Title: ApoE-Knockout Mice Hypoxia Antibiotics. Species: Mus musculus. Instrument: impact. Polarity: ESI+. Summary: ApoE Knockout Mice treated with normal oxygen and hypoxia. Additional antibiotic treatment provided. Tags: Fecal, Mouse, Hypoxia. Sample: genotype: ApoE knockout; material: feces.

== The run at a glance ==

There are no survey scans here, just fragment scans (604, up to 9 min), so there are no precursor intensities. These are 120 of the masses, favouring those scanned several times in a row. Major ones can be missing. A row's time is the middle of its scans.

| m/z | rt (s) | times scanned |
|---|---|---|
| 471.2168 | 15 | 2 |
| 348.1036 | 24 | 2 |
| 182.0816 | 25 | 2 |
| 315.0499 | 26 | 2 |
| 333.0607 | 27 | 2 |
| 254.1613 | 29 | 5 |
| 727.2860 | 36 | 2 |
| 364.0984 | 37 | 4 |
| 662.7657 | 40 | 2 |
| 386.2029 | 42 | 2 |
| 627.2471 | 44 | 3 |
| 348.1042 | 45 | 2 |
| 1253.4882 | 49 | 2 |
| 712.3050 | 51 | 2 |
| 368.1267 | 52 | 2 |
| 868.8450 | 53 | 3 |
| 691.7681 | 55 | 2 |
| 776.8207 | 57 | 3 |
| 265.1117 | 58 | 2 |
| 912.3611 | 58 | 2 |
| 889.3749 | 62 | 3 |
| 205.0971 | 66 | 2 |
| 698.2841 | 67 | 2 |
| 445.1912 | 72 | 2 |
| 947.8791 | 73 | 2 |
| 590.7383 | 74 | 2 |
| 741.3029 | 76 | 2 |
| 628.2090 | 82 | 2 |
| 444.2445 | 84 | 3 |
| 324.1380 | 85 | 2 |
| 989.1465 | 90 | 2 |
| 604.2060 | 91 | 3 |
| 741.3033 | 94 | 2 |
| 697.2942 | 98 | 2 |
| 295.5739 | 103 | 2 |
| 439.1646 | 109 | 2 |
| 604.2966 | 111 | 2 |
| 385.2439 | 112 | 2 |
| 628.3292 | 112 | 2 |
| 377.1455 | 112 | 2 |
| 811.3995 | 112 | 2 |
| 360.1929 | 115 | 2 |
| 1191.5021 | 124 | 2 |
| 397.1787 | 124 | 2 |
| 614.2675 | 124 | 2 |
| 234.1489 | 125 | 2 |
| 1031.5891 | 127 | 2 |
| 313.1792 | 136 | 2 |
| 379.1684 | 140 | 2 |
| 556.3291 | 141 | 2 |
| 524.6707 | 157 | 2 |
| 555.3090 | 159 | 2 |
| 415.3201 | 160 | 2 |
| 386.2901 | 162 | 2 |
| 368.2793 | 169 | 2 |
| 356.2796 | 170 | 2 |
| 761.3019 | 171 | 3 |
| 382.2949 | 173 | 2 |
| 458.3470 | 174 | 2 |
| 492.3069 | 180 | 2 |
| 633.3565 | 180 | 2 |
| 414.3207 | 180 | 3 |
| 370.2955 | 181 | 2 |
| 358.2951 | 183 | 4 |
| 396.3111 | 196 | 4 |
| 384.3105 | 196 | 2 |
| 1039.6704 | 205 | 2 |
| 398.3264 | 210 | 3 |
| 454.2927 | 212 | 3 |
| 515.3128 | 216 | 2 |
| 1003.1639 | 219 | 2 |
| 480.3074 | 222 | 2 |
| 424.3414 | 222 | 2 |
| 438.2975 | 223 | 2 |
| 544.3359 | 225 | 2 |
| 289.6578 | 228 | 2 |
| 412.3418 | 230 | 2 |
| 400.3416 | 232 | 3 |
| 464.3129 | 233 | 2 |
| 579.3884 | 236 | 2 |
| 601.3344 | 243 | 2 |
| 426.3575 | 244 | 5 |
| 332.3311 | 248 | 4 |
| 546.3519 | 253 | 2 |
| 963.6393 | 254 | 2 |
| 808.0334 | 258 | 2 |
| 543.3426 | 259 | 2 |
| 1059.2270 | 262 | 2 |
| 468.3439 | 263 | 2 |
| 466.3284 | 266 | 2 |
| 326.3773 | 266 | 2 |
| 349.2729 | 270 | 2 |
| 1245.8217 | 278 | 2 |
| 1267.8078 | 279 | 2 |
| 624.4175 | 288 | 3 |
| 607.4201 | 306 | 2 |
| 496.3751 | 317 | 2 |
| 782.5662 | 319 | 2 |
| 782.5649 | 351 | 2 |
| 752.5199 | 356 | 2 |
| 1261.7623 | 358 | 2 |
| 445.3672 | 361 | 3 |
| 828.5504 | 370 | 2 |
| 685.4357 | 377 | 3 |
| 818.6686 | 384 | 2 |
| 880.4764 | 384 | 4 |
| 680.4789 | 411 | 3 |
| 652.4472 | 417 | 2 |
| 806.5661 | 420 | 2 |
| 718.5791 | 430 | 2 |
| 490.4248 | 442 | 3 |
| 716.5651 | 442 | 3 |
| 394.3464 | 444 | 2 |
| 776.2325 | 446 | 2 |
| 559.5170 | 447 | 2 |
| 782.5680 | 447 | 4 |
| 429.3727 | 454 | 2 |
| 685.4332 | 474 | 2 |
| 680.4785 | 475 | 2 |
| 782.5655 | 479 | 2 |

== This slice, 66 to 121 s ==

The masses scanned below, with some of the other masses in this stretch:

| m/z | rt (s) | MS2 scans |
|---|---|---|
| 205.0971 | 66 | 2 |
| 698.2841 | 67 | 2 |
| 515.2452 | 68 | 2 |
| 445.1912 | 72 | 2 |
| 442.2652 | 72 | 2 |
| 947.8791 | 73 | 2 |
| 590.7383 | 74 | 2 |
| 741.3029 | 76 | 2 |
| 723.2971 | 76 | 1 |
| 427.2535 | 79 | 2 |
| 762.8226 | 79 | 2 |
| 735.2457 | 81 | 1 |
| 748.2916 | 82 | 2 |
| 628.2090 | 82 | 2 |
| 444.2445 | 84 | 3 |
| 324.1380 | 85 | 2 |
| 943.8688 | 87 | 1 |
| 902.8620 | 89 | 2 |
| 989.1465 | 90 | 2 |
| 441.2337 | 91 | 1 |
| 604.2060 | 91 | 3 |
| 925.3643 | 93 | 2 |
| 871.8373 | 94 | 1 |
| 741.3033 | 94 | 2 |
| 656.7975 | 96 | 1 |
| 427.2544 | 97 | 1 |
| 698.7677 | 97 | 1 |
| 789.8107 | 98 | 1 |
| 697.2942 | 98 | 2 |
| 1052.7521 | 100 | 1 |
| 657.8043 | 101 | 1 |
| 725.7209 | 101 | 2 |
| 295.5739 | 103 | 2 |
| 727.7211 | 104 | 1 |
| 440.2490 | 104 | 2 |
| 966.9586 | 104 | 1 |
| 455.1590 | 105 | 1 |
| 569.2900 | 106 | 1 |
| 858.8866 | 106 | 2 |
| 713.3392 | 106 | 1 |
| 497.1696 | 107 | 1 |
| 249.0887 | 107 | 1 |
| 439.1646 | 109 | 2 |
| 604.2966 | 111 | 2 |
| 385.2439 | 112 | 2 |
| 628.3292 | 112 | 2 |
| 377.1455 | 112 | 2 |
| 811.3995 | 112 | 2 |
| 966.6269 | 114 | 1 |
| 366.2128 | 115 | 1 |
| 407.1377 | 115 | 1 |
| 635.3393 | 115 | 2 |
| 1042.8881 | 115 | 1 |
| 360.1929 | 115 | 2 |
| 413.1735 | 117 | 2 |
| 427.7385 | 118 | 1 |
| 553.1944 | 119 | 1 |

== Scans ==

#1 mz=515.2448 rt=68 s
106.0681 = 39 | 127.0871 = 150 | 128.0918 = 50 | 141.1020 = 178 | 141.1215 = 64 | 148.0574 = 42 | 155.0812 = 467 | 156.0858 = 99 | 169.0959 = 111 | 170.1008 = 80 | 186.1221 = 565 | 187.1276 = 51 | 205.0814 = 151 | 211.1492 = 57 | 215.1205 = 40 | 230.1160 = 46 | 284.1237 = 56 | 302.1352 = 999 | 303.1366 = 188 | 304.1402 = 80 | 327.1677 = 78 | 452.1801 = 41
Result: Likely formula C21H34N6O9 ([M+H]+, ion C21H35N6O9+). Class: Carboxylic acids and derivatives.
Structure candidates for C21H34N6O9 [M+H]+, most likely first:
  CC(C)C(NC(=O)C(N)CC(N)=O)C(=O)N1CCCC1C(=O)NCC(=O)NC(CCC(=O)O)C(=O)O (in silico) (0.21)
  something else (0.79)

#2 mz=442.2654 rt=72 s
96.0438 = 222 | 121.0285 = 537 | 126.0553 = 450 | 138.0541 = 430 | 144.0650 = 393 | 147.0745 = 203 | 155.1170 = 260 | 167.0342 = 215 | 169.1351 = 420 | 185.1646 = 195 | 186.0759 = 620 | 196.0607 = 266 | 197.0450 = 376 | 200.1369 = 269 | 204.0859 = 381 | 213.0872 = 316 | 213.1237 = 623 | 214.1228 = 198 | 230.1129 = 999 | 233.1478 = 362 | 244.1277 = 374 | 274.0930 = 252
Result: Best ion formula, uncertain: C20H36N5O6+. The call may need more than this one scan.

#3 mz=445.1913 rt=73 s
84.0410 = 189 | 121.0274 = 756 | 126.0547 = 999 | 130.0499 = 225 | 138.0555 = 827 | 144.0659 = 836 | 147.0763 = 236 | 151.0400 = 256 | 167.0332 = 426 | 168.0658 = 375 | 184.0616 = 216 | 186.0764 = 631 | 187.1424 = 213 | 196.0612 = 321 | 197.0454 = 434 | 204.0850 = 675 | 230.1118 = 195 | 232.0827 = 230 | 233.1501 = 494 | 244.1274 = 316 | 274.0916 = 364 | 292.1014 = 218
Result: By mass alone: 168.0658 C8H10NO3+, 147.0763 C5H11N2O3+, 144.0659 C6H10NO3+, 138.0555 C7H8NO2+, 126.0547 C6H8NO2+. No formula scored well. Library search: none.

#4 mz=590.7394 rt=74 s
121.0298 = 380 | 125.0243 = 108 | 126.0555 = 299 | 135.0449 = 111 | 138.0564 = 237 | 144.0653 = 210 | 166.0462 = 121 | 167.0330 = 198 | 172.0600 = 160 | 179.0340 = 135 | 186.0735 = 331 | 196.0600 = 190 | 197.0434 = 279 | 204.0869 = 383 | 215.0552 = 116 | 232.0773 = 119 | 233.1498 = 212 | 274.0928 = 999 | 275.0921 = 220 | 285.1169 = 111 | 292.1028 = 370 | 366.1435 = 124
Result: By mass alone: 144.0653 C6H10NO3+, 126.0555 C6H8NO2+. No formula scored well. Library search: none.

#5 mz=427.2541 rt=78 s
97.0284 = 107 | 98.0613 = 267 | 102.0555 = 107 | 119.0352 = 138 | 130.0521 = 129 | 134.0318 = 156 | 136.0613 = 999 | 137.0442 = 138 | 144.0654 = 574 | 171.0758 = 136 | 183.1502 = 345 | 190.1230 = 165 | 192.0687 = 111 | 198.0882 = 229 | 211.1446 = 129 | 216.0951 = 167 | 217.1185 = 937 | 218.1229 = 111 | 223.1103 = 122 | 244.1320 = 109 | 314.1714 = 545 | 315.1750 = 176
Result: Best ion formula, uncertain: C20H35N4O6+. This scan alone may not settle the call.

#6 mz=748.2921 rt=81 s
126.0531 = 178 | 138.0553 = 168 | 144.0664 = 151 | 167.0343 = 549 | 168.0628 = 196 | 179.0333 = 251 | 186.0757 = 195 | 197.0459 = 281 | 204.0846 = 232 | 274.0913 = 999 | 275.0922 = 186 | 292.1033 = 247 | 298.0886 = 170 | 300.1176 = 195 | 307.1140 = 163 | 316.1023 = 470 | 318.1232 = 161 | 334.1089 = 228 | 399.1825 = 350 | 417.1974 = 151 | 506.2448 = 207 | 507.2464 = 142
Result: By mass alone: 138.0553 C7H8NO2+. Tentative formulas, best first: C38H47NNaO13+, score 0.12. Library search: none.

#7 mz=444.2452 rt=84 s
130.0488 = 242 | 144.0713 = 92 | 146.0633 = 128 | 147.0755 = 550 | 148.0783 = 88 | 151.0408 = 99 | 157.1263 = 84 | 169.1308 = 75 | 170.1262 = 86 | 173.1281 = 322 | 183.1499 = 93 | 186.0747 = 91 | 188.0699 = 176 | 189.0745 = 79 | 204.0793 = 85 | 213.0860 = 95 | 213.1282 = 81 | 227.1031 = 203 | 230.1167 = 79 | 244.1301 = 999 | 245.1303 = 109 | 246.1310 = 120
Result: Likely formula C19H33N5O7 ([M+H]+, ion C19H34N5O7+). This scan alone may not settle the call.

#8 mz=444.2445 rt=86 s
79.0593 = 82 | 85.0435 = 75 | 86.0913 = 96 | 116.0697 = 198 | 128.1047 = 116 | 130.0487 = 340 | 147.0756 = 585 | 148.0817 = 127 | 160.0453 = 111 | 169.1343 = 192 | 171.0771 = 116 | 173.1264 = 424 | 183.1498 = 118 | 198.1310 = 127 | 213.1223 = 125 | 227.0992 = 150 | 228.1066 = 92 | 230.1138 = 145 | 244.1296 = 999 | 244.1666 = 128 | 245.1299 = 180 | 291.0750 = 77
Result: Likely formula C19H33N5O7 ([M+H]+, ion C19H34N5O7+). This scan alone may not settle the call.

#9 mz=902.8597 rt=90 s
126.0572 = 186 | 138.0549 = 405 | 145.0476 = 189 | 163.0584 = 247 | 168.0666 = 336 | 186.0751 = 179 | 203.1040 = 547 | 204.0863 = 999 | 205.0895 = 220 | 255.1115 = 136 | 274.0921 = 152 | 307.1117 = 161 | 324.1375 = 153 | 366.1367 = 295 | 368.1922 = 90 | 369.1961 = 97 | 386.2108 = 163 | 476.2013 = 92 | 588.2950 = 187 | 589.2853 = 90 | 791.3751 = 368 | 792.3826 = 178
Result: By mass alone: 138.0549 C7H8NO2+. No formula scored well. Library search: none.

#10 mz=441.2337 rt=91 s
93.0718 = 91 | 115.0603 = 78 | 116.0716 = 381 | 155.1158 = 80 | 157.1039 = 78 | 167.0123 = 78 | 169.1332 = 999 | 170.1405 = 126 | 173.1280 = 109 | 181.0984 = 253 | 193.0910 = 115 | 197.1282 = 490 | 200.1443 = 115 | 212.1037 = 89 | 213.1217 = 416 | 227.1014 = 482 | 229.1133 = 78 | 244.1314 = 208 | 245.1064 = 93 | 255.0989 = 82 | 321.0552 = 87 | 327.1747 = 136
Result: The ion is C20H33N4O7+.

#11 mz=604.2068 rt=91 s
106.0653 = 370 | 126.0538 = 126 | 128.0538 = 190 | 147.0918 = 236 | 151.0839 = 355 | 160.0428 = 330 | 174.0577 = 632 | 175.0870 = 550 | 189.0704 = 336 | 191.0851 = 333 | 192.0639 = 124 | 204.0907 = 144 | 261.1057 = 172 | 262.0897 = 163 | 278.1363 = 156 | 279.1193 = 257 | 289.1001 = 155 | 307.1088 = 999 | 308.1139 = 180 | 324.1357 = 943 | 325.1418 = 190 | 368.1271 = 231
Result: By mass alone: 147.0918 C9H11N2+, 106.0653 C7H8N+. No formula scored well. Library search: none.

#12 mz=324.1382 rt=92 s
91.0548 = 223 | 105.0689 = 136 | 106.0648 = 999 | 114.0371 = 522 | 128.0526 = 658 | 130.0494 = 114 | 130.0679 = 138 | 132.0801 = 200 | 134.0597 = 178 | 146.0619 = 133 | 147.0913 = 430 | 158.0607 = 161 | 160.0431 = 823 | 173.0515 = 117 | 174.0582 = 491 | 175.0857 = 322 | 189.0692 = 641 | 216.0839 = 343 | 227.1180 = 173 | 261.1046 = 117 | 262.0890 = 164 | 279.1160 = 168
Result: Losses from the precursor: CH3NO to 279.1160. [M+H]+ of C15H21N3O3S, probably CC1(C)SC(CNC(=O)C(N)c2ccccc2)NC1C(=O)O.
Structure candidates for C15H21N3O3S [M+H]+, most likely first:
  CC1(C)SC(CNC(=O)C(N)c2ccccc2)NC1C(=O)O (0.77)
  something else (0.23)

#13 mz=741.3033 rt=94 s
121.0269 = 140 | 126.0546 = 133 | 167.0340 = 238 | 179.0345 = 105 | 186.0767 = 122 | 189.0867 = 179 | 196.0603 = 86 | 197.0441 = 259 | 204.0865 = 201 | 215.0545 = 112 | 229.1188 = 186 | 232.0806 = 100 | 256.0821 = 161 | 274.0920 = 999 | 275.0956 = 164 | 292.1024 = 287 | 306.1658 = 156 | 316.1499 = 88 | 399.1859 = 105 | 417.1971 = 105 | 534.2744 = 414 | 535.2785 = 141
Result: Losses from the precursor: C12H20O10 to 417.1971. Tentative formulas, best first: C29H49N4O18+, score 0.62. Top candidate: [M+H]+ of C29H48N4O18. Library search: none.

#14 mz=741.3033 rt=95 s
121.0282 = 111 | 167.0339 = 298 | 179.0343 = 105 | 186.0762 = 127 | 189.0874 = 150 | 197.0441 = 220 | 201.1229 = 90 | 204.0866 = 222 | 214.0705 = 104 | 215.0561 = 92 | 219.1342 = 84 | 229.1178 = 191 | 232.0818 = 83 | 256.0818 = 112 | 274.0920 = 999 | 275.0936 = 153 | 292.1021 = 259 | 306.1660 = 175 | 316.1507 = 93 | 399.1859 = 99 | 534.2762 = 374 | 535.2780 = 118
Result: Tentative formulas, best first: C29H49N4O18+, score 0.64. Top candidate: [M+H]+ of C29H48N4O18. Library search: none.

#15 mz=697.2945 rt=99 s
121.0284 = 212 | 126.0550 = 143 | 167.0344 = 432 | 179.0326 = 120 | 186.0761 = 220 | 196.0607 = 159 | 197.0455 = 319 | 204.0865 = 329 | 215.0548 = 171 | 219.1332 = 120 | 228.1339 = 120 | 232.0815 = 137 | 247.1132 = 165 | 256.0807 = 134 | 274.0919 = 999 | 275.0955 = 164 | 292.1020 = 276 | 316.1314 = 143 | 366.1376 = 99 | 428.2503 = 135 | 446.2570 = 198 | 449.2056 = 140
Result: By mass alone: 126.0550 C6H8NO2+. No formula scored well. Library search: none.

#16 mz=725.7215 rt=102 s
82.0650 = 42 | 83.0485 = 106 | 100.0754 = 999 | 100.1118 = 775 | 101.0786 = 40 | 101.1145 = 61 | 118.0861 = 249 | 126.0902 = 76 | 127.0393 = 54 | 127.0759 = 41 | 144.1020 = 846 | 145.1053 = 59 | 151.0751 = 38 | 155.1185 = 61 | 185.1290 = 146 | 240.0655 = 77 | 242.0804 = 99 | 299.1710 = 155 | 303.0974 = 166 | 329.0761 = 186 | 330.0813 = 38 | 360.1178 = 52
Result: By mass alone: 155.1185 C8H15N2O+, 144.1020 C7H14NO2+, 127.0393 C6H7O3+, 118.0861 C5H12NO2+, 100.1118 C6H14N+. No formula scored well. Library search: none.

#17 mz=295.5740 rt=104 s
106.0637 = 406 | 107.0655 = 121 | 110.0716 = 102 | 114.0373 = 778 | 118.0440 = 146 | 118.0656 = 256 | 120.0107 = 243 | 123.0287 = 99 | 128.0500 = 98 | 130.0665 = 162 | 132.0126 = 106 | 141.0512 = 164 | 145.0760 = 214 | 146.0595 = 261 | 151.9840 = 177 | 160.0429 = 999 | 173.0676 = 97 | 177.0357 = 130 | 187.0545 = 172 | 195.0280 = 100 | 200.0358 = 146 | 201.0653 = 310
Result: No formula scored well. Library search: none.

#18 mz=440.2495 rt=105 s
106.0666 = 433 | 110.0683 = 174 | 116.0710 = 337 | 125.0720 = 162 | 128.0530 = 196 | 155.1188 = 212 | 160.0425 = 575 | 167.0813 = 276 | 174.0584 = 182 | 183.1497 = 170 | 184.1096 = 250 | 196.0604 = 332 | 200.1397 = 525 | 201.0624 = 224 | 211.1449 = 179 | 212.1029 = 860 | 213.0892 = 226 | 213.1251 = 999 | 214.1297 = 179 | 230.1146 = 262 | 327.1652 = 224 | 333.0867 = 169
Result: Likely formula C20H33N5O6 ([M+H]+, ion C20H34N5O6+). This scan alone may not settle the call.
Structure candidates for C20H33N5O6 [M+H]+, most likely first:
  CCC(C)C(N)C(=O)N1CCCC1C(=O)NC(CC(N)=O)C(=O)N1CCCC1C(=O)O (in silico) (0.06)
  CC(C)CC(N)C(=O)N1CCCC1C(=O)NC(CC(N)=O)C(=O)N1CCCC1C(=O)O (in silico) (0.05)
  something else (0.89)

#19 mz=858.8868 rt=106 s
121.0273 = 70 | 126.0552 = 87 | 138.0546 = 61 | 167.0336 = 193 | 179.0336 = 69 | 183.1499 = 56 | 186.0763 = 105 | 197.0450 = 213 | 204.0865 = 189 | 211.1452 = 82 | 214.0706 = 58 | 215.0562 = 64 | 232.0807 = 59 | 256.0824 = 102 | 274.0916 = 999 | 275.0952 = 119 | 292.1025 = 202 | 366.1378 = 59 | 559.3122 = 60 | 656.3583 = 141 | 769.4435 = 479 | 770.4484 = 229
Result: By mass alone: 126.0552 C6H8NO2+. No formula scored well. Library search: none.

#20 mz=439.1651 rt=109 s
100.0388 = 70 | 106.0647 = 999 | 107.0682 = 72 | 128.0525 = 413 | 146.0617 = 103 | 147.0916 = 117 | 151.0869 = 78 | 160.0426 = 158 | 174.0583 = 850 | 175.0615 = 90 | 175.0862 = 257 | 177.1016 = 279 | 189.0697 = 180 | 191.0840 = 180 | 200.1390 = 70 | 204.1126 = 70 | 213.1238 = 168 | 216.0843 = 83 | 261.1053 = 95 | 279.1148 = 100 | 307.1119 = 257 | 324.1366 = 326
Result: Likely formula C19H26N4O6S ([M+H]+, ion C19H27N4O6S+). Class: Carboxylic acids and derivatives. This scan alone may not settle the call.

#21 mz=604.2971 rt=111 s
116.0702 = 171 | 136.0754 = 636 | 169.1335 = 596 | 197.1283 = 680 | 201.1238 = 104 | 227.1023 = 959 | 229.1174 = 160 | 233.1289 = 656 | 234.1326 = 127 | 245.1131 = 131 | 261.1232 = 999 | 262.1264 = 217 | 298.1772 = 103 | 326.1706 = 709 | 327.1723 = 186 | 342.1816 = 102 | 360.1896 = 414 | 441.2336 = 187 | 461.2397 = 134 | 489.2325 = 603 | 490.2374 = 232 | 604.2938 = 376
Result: [M+H]+ of C29H41N5O9; probably beta-casochemotide-1, CC(C)C(NC(=O)C1CCCN1C(=O)C(N)Cc1ccc(O)cc1)C(=O)NC(CCC(=O)O)C(=O)N1CCCC1C(=O)O or a near isomer. Class: Polypeptides.

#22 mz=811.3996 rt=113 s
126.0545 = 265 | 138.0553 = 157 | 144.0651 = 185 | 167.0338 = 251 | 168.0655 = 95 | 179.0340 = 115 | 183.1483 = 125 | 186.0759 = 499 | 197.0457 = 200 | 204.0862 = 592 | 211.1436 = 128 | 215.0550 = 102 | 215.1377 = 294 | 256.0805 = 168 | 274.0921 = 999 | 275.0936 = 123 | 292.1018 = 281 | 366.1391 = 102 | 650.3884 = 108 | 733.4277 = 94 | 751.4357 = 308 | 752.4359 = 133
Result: By mass alone: 168.0655 C8H10NO3+, 144.0651 C6H10NO3+, 138.0553 C7H8NO2+. No formula scored well. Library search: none.

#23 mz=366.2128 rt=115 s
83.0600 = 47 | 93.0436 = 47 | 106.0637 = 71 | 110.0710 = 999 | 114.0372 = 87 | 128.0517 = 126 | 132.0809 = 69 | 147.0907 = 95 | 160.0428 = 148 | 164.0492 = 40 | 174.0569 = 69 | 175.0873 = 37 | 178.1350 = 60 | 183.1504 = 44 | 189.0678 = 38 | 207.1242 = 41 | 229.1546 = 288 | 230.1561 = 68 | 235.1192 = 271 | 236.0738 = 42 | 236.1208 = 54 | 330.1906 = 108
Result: Likely formula C17H27N5O4 ([M+H]+, ion C17H28N5O4+).
Structure candidates for C17H27N5O4 [M+H]+, most likely first:
  CC(C)CC(NC(=O)C1CCCN1C(=O)C(N)Cc1cnc[nH]1)C(=O)O (0.26)
  CCC(C)C(NC(=O)C1CCCN1C(=O)C(N)Cc1cnc[nH]1)C(=O)O (0.16)
  something else (0.58)

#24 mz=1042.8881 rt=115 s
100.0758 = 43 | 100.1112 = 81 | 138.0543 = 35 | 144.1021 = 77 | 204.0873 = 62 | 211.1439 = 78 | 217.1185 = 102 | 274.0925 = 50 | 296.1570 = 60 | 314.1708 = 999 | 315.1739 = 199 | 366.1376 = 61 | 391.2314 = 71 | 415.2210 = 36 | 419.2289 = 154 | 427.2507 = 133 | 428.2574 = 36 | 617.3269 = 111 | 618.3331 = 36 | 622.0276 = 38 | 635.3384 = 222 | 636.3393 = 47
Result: By mass alone: 144.1021 C7H14NO2+, 100.1112 C6H14N+. No formula scored well. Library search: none.

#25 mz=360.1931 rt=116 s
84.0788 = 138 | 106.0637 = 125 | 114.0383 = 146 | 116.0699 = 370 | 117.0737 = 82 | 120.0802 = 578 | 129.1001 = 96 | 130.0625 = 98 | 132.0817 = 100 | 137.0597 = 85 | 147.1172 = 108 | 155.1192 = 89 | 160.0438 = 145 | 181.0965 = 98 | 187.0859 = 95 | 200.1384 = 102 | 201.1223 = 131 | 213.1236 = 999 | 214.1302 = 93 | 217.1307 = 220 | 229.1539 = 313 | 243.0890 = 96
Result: Best ion formula, uncertain: C19H26N3O4+. This scan alone may not settle the call.
Structure candidates for C19H25N3O4 [M+H]+, most likely first:
  Phe-Pro-Pro, NC(Cc1ccccc1)C(=O)N1CCCC1C(=O)N1CCCC1C(=O)O (0.25)
  Pro-Phe-Pro, O=C(NC(Cc1ccccc1)C(=O)N1CCCC1C(=O)O)C1CCCN1 (0.08)
  something else (0.67)

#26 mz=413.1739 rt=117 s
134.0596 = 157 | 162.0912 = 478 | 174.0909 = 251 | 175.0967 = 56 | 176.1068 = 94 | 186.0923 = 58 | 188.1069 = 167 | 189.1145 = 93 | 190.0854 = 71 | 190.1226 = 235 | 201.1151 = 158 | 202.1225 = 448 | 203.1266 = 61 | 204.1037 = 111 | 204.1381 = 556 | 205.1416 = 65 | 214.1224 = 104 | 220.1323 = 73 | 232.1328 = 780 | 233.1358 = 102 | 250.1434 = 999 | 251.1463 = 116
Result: Best ion formula, uncertain: C19H29N2O6S+. This scan alone may not settle the call.

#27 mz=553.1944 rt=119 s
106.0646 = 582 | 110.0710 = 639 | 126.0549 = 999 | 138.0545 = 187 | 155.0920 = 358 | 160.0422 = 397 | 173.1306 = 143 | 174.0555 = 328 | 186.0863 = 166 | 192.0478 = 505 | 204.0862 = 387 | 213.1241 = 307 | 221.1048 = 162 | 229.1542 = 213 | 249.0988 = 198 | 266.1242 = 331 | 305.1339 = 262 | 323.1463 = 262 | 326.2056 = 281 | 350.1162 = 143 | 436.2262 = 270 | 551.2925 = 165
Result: Losses from the precursor: C8H13NO5 to 350.1162. By mass alone: 155.0920 C6H11N4O+, 126.0549 C6H8NO2+, 110.0710 C5H8N3+, 106.0646 C7H8N+. Often a marker: 110.0710 (histidine immonium); isomers are possible. No formula scored well. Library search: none.

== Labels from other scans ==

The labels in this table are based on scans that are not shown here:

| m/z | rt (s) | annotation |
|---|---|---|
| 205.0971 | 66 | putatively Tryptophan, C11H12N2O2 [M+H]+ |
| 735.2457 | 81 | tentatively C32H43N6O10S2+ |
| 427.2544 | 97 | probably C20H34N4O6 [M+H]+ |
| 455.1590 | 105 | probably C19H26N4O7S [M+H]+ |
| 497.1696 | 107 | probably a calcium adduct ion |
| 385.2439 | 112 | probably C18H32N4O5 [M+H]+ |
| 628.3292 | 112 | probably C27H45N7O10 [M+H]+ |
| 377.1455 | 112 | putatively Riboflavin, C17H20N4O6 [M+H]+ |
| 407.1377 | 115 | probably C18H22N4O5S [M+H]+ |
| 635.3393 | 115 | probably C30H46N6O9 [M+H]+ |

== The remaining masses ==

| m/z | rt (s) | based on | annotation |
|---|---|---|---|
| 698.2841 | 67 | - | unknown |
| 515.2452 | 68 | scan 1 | probably C21H34N6O9 [M+H]+ |
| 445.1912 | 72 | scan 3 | unknown |
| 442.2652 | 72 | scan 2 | tentatively C20H36N5O6+ |
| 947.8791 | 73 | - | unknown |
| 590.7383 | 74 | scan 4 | unknown |
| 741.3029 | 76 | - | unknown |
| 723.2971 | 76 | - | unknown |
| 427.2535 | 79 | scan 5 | tentatively C20H35N4O6+ |
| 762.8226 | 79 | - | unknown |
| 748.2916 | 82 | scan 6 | unknown |
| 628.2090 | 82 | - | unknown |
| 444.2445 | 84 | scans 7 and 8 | probably C19H33N5O7 [M+H]+ |
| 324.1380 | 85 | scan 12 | likely CC1(C)SC(CNC(=O)C(N)c2ccccc2)NC1C(=O)O, C15H21N3O3S [M+H]+ |
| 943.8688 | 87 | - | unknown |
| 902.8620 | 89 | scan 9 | unknown |
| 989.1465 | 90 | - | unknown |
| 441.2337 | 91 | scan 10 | C20H33N4O7+ |
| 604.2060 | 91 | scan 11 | unknown |
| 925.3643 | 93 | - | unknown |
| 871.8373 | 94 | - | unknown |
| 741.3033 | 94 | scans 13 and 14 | unknown |
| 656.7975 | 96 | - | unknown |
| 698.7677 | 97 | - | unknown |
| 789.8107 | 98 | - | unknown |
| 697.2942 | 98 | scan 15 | unknown |
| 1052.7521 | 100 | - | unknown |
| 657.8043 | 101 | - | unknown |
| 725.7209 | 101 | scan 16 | unknown |
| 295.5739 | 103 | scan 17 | unknown |
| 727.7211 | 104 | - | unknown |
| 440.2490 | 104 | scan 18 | probably C20H33N5O6 [M+H]+ |
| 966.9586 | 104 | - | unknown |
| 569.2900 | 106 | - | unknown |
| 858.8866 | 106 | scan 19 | unknown |
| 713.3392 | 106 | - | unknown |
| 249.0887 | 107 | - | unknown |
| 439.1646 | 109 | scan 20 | probably C19H26N4O6S [M+H]+ |
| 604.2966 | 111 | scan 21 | likely beta-casochemotide-1 or an isomer, C29H41N5O9 [M+H]+ |
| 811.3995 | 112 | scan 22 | unknown |
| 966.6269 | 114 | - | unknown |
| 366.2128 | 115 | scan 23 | probably C17H27N5O4 [M+H]+ |
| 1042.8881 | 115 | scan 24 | unknown |
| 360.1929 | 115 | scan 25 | tentatively C19H26N3O4+ |
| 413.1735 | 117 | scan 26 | tentatively C19H29N2O6S+ |
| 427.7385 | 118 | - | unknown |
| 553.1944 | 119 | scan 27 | unknown |